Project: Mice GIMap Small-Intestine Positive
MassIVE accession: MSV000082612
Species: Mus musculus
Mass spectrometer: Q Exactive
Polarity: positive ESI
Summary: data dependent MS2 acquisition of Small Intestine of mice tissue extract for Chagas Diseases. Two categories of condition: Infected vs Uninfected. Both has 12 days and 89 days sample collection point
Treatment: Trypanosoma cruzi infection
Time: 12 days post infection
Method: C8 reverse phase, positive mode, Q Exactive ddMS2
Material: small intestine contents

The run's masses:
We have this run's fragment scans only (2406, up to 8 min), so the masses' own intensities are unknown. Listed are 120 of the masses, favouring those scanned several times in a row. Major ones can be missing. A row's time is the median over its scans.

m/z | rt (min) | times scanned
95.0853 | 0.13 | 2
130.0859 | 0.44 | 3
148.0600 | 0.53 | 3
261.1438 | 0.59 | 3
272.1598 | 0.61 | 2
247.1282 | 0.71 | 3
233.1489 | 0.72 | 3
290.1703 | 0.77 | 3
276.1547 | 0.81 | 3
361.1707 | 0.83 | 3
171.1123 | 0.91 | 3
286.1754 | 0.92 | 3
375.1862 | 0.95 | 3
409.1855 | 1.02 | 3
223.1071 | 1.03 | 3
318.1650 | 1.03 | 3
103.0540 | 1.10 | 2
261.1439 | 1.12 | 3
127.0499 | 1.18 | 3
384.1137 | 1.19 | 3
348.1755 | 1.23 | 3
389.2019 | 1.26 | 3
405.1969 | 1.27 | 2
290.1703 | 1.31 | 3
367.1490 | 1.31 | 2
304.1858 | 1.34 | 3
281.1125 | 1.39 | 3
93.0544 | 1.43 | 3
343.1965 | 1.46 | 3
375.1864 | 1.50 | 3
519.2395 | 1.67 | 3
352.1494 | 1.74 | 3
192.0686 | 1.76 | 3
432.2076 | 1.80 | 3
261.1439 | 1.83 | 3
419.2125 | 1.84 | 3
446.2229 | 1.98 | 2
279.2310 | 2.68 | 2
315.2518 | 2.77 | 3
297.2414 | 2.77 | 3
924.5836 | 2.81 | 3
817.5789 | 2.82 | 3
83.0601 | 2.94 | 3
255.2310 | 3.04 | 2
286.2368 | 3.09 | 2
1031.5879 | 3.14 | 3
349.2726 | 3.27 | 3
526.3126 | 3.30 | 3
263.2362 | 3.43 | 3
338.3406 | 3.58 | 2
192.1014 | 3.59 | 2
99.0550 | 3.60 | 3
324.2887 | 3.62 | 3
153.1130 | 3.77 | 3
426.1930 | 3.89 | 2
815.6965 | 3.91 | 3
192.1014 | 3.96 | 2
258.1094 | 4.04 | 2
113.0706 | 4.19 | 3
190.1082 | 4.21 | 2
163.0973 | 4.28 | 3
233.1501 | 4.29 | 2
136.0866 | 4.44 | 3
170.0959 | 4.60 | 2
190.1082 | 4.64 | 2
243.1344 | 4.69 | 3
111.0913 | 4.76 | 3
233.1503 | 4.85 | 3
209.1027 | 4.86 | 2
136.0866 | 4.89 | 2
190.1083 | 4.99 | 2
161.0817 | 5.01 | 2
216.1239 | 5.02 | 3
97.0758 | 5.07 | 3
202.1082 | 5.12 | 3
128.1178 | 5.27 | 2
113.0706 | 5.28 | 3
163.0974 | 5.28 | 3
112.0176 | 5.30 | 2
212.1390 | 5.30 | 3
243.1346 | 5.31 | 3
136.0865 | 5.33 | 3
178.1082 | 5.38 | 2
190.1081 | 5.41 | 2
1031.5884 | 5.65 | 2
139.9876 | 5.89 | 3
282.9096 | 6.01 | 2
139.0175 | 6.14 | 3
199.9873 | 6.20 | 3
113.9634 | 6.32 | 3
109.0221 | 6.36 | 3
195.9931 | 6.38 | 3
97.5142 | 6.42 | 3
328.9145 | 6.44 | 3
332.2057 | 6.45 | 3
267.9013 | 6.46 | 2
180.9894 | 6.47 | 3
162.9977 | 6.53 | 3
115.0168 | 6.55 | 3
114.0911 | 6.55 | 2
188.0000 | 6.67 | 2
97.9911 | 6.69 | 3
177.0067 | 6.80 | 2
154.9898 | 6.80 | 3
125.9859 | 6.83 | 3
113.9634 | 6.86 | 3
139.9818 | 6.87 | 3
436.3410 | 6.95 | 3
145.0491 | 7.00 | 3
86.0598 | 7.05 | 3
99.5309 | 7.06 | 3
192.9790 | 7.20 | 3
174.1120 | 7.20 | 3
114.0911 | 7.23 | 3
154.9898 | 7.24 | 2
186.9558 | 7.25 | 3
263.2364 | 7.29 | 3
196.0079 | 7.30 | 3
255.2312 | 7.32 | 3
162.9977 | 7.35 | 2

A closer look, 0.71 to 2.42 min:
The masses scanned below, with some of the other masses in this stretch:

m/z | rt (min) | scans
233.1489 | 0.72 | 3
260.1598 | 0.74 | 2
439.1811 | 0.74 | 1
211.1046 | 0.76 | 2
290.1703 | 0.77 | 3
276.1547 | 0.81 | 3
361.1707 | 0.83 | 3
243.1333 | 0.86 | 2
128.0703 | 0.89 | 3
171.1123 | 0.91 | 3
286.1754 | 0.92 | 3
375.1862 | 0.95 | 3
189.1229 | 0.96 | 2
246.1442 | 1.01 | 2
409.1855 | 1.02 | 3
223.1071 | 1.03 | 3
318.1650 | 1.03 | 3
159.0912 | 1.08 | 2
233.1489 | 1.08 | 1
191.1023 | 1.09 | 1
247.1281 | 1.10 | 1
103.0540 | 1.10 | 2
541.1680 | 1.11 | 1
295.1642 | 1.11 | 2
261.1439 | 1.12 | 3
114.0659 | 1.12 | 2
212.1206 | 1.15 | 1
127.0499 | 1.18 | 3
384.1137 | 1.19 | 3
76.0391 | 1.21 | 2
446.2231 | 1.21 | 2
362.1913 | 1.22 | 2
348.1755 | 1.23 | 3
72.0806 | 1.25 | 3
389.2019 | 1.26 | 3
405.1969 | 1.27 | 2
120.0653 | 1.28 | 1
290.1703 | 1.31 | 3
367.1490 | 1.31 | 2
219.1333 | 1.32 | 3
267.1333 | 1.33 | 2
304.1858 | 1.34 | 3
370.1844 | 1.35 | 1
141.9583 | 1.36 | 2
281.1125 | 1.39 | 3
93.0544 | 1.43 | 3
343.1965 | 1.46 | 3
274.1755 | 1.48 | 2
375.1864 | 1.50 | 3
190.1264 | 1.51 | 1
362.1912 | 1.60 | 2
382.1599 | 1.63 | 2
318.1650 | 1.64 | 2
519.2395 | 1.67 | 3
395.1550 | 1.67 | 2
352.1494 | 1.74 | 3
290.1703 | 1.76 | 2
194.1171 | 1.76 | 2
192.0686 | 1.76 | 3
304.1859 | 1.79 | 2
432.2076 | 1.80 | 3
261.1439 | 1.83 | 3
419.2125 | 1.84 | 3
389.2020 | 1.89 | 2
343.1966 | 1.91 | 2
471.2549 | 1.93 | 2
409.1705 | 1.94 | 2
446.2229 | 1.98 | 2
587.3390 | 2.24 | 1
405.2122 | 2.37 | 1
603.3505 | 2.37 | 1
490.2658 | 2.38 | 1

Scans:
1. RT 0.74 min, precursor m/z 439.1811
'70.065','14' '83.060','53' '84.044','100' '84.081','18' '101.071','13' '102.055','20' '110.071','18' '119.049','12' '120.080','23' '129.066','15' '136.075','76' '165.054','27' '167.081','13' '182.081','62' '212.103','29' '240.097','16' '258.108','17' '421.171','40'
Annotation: Losses from the precursor: H2O to 421.171. Tentatively Gln-Glu-Tyr, NC(=O)CCC(N)C(=O)NC(CCC(=O)O)C(=O)NC(Cc1ccc(O)cc1)C(=O)O or a related isomer (C19H26N4O8, [M+H]+). Confidence 0.52.
Ranked candidates for C19H26N4O8 [M+H]+: Gln-Glu-Tyr, NC(=O)CCC(N)C(=O)NC(CCC(=O)O)C(=O)NC(Cc1ccc(O)cc1)C(=O)O, p=41% | Glu-Gln-Tyr, NC(=O)CCC(NC(=O)C(N)CCC(=O)O)C(=O)NC(Cc1ccc(O)cc1)C(=O)O, p=15% | other, p=44%

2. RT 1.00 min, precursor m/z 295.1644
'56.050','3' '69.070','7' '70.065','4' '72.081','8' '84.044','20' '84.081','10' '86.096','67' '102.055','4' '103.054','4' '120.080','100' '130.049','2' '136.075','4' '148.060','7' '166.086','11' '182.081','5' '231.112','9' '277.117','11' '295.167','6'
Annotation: [M+H]+ of C15H22N2O4; probably H-Tyr-Leu-OH, CC(C)CC(NC(=O)C(N)Cc1ccc(O)cc1)C(=O)O or a near isomer. Confidence 0.73. Likely class: Carboxylic acids and derivatives.

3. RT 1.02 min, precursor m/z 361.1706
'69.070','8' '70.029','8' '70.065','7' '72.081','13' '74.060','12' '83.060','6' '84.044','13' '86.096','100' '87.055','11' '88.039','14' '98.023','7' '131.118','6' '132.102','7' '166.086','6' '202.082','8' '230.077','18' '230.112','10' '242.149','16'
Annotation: Tentatively Asn-Asp-Ile, CCC(C)C(NC(=O)C(CC(=O)O)NC(=O)C(N)CC(N)=O)C(=O)O or a related isomer (C14H24N4O7, [M+H]+). Confidence 0.51. Likely class: Polypeptides.
Ranked candidates for C14H24N4O7 [M+H]+: Asn-Asp-Ile, CCC(C)C(NC(=O)C(CC(=O)O)NC(=O)C(N)CC(N)=O)C(=O)O, p=26% | Asn-Asp-Leu, CC(C)CC(NC(=O)C(CC(=O)O)NC(=O)C(N)CC(N)=O)C(=O)O, p=5% | other, p=69%

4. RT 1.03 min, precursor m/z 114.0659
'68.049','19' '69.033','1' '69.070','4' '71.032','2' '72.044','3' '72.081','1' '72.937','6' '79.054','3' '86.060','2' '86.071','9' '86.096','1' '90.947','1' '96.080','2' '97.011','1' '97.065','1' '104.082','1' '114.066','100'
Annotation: Losses from the precursor: CO to 86.071. Assigned product ions: 86.071 C3H8N3+, 72.044 C3H6NO+. Ion formula C4H8N3O+; adduct and structure open.

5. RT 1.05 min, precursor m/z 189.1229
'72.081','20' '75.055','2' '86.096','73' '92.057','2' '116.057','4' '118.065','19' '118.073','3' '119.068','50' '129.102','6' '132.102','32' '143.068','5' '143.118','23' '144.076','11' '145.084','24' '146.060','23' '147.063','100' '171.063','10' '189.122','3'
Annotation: Losses from the precursor: CH2O2 to 143.118. Fragments: 143.118 C7H15N2O+, 132.102 C6H14NO2+, 86.096 C5H12N+. Ion formula C8H17N2O3+; adduct and structure open. Some main peaks are unassigned, so the spectrum may be mixed.

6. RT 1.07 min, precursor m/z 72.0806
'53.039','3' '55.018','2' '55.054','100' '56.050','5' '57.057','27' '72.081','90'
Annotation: Losses from the precursor: NH3 to 55.054. Ion formula C4H10N+; adduct and structure open. Confidence 1.00.

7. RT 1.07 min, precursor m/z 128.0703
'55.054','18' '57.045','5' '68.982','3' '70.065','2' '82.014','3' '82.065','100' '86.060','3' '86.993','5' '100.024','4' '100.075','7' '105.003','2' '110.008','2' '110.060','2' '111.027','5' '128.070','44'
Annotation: Losses from the precursor: CH2O2 to 82.065. Assigned product ions: 100.075 C5H10NO+, 82.065 C5H8N+, 55.054 C4H7+. Ion C6H10NO2+, likely [M+H]+ of C6H9NO2; structure open. Confidence 0.85.
Ranked candidates for C6H9NO2 [M+H]+: 2,3,4,5-tetrahydropyridine-2-carboxylic acid, O=C(O)C1CCCC=N1, p=15% | other, p=85%

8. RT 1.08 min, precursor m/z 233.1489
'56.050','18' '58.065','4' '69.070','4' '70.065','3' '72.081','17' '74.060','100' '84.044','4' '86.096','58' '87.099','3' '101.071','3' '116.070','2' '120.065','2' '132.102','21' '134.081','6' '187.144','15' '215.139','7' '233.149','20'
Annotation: Losses from the precursor: CH2O2 to 187.144. Fragments: 132.102 C6H14NO2+, 86.096 C5H12N+, 74.060 C3H8NO+. Ion C10H21N2O4+, likely [M+H]+ of C10H20N2O4; structure open. Confidence 0.98. Likely class: Carboxylic acids and derivatives.

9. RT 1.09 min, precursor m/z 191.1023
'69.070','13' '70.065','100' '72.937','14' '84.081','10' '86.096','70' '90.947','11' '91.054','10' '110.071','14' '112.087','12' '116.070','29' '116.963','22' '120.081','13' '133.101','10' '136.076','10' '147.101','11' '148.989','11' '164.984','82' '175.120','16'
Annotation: Losses from the precursor: C2H5NO2 to 116.070. Ion formula C7H15N2O4+; adduct and structure open. This scan alone may not settle the call.

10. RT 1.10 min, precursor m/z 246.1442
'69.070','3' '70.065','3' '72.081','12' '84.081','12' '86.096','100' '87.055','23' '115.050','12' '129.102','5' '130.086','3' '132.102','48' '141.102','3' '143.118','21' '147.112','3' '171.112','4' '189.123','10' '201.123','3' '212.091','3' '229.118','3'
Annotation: Tentatively Gly-Gly-Leu, CC(C)CC(NC(=O)CNC(=O)CN)C(=O)O or a related isomer (C10H19N3O4, [M+H]+). Confidence 0.60. Likely class: Carboxylic acids and derivatives.

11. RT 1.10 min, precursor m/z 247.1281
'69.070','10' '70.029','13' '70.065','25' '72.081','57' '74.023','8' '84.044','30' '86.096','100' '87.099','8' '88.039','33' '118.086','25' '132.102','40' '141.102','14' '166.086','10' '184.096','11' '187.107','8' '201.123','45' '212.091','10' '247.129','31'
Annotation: Losses from the precursor: H2O + NH3 to 212.091, CH2O2 to 201.123, C5H7NO3 to 118.086. Fragments: 201.123 C9H17N2O3+, 132.102 C6H14NO2+, 88.039 C3H6NO2+, 86.096 C5H12N+, 84.044 C4H6NO+, 72.081 C4H10N+. Ion C10H19N2O5+, likely [M+H]+ of C10H18N2O5; structure open. Confidence 0.99. Likely class: Carboxylic acids and derivatives.

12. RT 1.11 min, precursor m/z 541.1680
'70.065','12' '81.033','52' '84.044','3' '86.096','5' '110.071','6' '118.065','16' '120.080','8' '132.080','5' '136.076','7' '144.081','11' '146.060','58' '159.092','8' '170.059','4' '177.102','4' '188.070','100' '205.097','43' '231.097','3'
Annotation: By mass alone: 159.092 C10H11N2+, 144.081 C10H10N+, 118.065 C8H8N+, 81.033 C5H5O+, 70.065 C4H8N+. Formula candidates: C27H26N4NaO7+ 0.09.

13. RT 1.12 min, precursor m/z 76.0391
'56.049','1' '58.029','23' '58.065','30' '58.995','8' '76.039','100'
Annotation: Losses from the precursor: H2O to 58.029. Ion C2H6NO2+, likely [M+H]+ of C2H5NO2; structure open.

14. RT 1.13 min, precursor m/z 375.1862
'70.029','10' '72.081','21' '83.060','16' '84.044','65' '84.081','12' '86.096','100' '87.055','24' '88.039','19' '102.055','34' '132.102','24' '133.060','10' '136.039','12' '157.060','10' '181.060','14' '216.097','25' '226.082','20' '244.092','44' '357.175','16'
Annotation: Losses from the precursor: H2O to 357.175. Fragments: 86.096 C5H12N+, 84.044 C4H6NO+. Tentatively Asn-Glu-Ile, CCC(C)C(NC(=O)C(CCC(=O)O)NC(=O)C(N)CC(N)=O)C(=O)O or a related isomer (C15H26N4O7, [M+H]+). Confidence 0.52. Likely class: Polypeptides.
Ranked candidates for C15H26N4O7 [M+H]+: Asn-Glu-Ile, CCC(C)C(NC(=O)C(CCC(=O)O)NC(=O)C(N)CC(N)=O)C(=O)O, p=34% | Asn-Glu-Leu, CC(C)CC(NC(=O)C(CCC(=O)O)NC(=O)C(N)CC(N)=O)C(=O)O, p=3% | other, p=63%

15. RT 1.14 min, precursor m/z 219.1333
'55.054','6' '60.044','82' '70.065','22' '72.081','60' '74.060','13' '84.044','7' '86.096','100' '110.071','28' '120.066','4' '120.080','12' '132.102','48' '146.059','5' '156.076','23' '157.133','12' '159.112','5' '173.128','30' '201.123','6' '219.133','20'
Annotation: Losses from the precursor: CH2O2 to 173.128. Ion C9H19N2O4+, likely [M+H]+ of C9H18N2O4; structure open. Confidence 0.99.

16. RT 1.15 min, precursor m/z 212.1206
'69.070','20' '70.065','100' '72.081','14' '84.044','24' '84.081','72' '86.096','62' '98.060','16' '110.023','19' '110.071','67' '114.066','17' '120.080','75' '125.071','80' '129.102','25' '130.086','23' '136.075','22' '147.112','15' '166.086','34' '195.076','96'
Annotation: By mass alone: 120.080 C8H10N+, 110.071 C5H8N3+, 86.096 C5H12N+, 84.081 C5H10N+, 70.065 C4H8N+.

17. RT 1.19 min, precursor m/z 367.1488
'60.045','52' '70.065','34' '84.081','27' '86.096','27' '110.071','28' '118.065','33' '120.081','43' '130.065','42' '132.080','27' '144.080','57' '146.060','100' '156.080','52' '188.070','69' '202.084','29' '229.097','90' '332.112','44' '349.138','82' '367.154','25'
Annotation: Losses from the precursor: H2O to 349.138, H2O + NH3 to 332.112. [M+H]+ of C17H22N2O7; best candidate, uncertain: 1-beta-D-Glucopyranosyl-L-tryptophan, NC(Cc1cn(C2OC(CO)C(O)C(O)C2O)c2ccccc12)C(=O)O. Confidence 0.65. Likely class: Nucleoside and nucleotide analogues.
Ranked candidates for C17H22N2O7 [M+H]+: 1-beta-D-Glucopyranosyl-L-tryptophan, NC(Cc1cn(C2OC(CO)C(O)C(O)C2O)c2ccccc12)C(=O)O, p=65% | Tryptophan 2-C-mannoside, NC(Cc1c(C2OC(CO)C(O)C(O)C2O)[nH]c2ccccc12)C(=O)O, p=9% | other, p=26%

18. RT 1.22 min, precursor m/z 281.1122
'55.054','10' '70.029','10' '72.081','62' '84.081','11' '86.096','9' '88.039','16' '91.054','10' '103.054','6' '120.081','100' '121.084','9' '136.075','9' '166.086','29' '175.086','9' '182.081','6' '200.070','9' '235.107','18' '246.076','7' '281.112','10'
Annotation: Losses from the precursor: CH2O2 to 235.107. Peaks explained: 166.086 C9H12NO2+, 120.081 C8H10N+, 72.081 C4H10N+. [M+H]+ of C13H16N2O5; probably Asp-Phe, NC(CC(=O)O)C(=O)NC(Cc1ccccc1)C(=O)O or a near isomer. Confidence 0.88.

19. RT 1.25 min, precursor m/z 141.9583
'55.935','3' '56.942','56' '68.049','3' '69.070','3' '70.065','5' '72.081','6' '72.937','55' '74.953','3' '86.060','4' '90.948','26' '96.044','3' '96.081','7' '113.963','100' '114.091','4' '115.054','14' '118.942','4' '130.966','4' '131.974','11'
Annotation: Likely inorganic or metal-containing ion. Confidence 0.80.

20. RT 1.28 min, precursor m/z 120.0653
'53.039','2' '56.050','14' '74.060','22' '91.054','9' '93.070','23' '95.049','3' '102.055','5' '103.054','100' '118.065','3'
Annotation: Losses from the precursor: CH2O2 to 74.060, CH2O2 + H2O to 56.050. Assigned product ions: 102.055 C4H8NO2+, 74.060 C3H8NO+, 56.050 C3H6N+. Ion C4H10NO3+, likely [M+H]+ of C4H9NO3; structure open.

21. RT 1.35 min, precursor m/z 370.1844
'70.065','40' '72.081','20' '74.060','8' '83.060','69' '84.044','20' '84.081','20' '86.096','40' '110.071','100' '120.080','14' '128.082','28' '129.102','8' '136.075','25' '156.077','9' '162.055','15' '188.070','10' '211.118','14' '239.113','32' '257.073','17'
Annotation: By mass alone: 128.082 C5H10N3O+, 110.071 C5H8N3+, 86.096 C5H12N+, 83.060 C4H7N2+, 70.065 C4H8N+.

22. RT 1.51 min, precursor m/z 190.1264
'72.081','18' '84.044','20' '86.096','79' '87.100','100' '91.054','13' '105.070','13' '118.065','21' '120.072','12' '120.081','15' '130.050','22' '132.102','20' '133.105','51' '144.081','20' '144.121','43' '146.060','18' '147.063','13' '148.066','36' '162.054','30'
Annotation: Losses from the precursor: CH2O2 to 144.121. Ion formula C8H17N2O3+; adduct and structure open. What was isolated is the M+1 isotope of that ion.

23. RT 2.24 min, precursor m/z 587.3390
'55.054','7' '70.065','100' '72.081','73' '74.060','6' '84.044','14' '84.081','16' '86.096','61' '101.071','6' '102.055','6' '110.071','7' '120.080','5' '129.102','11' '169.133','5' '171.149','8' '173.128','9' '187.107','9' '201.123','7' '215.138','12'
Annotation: Ion C26H47N6O9+, likely [M+H]+ of C26H46N6O9; structure open. Confidence 0.90.

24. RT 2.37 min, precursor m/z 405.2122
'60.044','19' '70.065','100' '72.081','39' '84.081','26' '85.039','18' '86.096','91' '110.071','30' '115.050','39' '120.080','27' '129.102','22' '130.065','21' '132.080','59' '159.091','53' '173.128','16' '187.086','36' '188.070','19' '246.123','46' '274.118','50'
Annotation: Ion C20H29N4O5+, likely [M+H]+ of C20H28N4O5; structure open. Confidence 0.98. Likely class: Carboxylic acids and derivatives.
Ranked candidates for C20H28N4O5 [M+H]+: CCC(C)C(NC(=O)C(Cc1c[nH]c2ccccc12)NC(=O)C(N)CO)C(=O)O, p=22% | CC(C)CC(NC(=O)C(Cc1c[nH]c2ccccc12)NC(=O)C(N)CO)C(=O)O, p=9% | other, p=69%

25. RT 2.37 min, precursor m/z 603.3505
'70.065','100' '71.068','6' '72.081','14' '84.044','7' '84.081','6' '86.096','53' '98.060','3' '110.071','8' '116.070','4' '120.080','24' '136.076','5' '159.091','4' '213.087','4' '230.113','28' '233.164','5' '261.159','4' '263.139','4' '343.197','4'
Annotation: By mass alone: 120.080 C8H10N+, 110.071 C5H8N3+, 86.096 C5H12N+, 72.081 C4H10N+, 70.065 C4H8N+.

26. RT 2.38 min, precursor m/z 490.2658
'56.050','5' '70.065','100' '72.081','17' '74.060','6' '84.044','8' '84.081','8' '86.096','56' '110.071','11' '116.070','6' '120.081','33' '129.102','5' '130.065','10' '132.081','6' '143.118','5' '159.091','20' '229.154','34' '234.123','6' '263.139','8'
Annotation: By mass alone: 159.091 C10H11N2+, 120.081 C8H10N+, 86.096 C5H12N+, 72.081 C4H10N+, 70.065 C4H8N+.

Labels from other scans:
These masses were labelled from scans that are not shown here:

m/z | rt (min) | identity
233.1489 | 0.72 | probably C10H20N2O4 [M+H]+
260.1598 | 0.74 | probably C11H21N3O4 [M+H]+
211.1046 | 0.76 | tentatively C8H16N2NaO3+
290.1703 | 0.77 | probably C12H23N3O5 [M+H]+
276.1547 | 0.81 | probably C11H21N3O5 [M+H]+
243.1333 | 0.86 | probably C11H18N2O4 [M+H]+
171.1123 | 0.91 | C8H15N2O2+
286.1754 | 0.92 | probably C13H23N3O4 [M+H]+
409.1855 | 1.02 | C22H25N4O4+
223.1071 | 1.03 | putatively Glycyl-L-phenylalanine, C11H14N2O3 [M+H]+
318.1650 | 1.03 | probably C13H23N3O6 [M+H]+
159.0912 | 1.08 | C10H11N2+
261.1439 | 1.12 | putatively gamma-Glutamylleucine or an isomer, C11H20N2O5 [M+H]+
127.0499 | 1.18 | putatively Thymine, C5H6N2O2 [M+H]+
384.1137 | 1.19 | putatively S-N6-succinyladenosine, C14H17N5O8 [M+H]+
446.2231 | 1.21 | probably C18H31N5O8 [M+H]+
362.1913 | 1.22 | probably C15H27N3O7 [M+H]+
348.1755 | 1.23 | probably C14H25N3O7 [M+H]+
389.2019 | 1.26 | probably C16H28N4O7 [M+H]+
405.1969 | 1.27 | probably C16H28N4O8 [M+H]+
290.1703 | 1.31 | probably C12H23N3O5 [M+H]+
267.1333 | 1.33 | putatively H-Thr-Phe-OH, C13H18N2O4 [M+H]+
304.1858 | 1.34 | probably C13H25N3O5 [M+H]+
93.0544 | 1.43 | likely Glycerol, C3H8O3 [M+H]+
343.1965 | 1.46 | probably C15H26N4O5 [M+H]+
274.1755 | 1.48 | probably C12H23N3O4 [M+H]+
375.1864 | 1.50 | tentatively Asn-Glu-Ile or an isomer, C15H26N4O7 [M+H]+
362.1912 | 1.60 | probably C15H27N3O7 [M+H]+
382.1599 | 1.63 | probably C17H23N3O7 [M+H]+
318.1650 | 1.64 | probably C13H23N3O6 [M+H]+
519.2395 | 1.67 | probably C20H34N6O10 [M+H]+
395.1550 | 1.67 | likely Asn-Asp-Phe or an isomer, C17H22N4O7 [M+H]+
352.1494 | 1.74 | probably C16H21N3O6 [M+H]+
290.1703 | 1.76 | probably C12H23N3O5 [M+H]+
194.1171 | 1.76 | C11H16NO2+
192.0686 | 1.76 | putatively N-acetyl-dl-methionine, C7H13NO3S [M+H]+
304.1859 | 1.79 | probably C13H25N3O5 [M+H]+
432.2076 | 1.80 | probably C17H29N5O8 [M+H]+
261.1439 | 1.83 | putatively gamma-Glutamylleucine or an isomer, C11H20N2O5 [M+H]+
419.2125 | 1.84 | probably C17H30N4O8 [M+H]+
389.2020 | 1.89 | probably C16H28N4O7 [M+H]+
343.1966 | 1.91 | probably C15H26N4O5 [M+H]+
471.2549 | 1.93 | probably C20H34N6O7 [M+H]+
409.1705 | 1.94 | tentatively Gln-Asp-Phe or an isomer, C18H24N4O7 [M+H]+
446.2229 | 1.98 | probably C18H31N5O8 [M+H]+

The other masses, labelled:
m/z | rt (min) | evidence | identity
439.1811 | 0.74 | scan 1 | tentatively Gln-Glu-Tyr or an isomer, C19H26N4O8 [M+H]+
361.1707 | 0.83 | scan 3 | tentatively Asn-Asp-Ile or an isomer, C14H24N4O7 [M+H]+
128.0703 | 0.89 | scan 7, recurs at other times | probably C6H9NO2 [M+H]+ (perhaps background, or a peak's tail)
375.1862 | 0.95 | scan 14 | tentatively Asn-Glu-Ile or an isomer, C15H26N4O7 [M+H]+
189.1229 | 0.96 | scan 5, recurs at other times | probably C8H17N2O3+ (the spectrum may be mixed) (perhaps background, or a peak's tail)
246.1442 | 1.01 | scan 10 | tentatively Gly-Gly-Leu or an isomer, C10H19N3O4 [M+H]+
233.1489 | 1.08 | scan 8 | probably C10H20N2O4 [M+H]+
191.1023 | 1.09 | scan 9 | probably C7H15N2O4+
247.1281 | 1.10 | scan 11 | probably C10H18N2O5 [M+H]+
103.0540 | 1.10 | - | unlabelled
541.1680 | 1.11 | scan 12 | unlabelled
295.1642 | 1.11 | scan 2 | likely H-Tyr-Leu-OH or an isomer, C15H22N2O4 [M+H]+
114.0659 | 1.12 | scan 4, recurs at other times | probably C4H8N3O+ (perhaps background, or a peak's tail)
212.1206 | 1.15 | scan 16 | unlabelled
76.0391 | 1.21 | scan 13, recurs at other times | probably C2H5NO2 [M+H]+ (perhaps background, or a peak's tail)
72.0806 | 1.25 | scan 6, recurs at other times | C4H10N+ (perhaps background, or a peak's tail)
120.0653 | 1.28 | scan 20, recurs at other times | probably C4H9NO3 [M+H]+ (perhaps background, or a peak's tail)
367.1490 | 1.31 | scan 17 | tentatively 1-beta-D-Glucopyranosyl-L-tryptophan, C17H22N2O7 [M+H]+
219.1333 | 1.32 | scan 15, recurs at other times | probably C9H18N2O4 [M+H]+ (perhaps background, or a peak's tail)
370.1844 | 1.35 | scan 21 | unlabelled
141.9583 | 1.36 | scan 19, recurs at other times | probably an inorganic or metal-containing ion (perhaps background, or a peak's tail)
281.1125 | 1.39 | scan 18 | likely Asp-Phe or an isomer, C13H16N2O5 [M+H]+
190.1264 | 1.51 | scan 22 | perhaps an isotope peak of C8H17N2O3+
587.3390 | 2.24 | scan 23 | probably C26H46N6O9 [M+H]+
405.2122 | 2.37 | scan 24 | probably C20H28N4O5 [M+H]+
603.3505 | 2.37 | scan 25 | unlabelled
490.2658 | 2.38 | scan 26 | unlabelled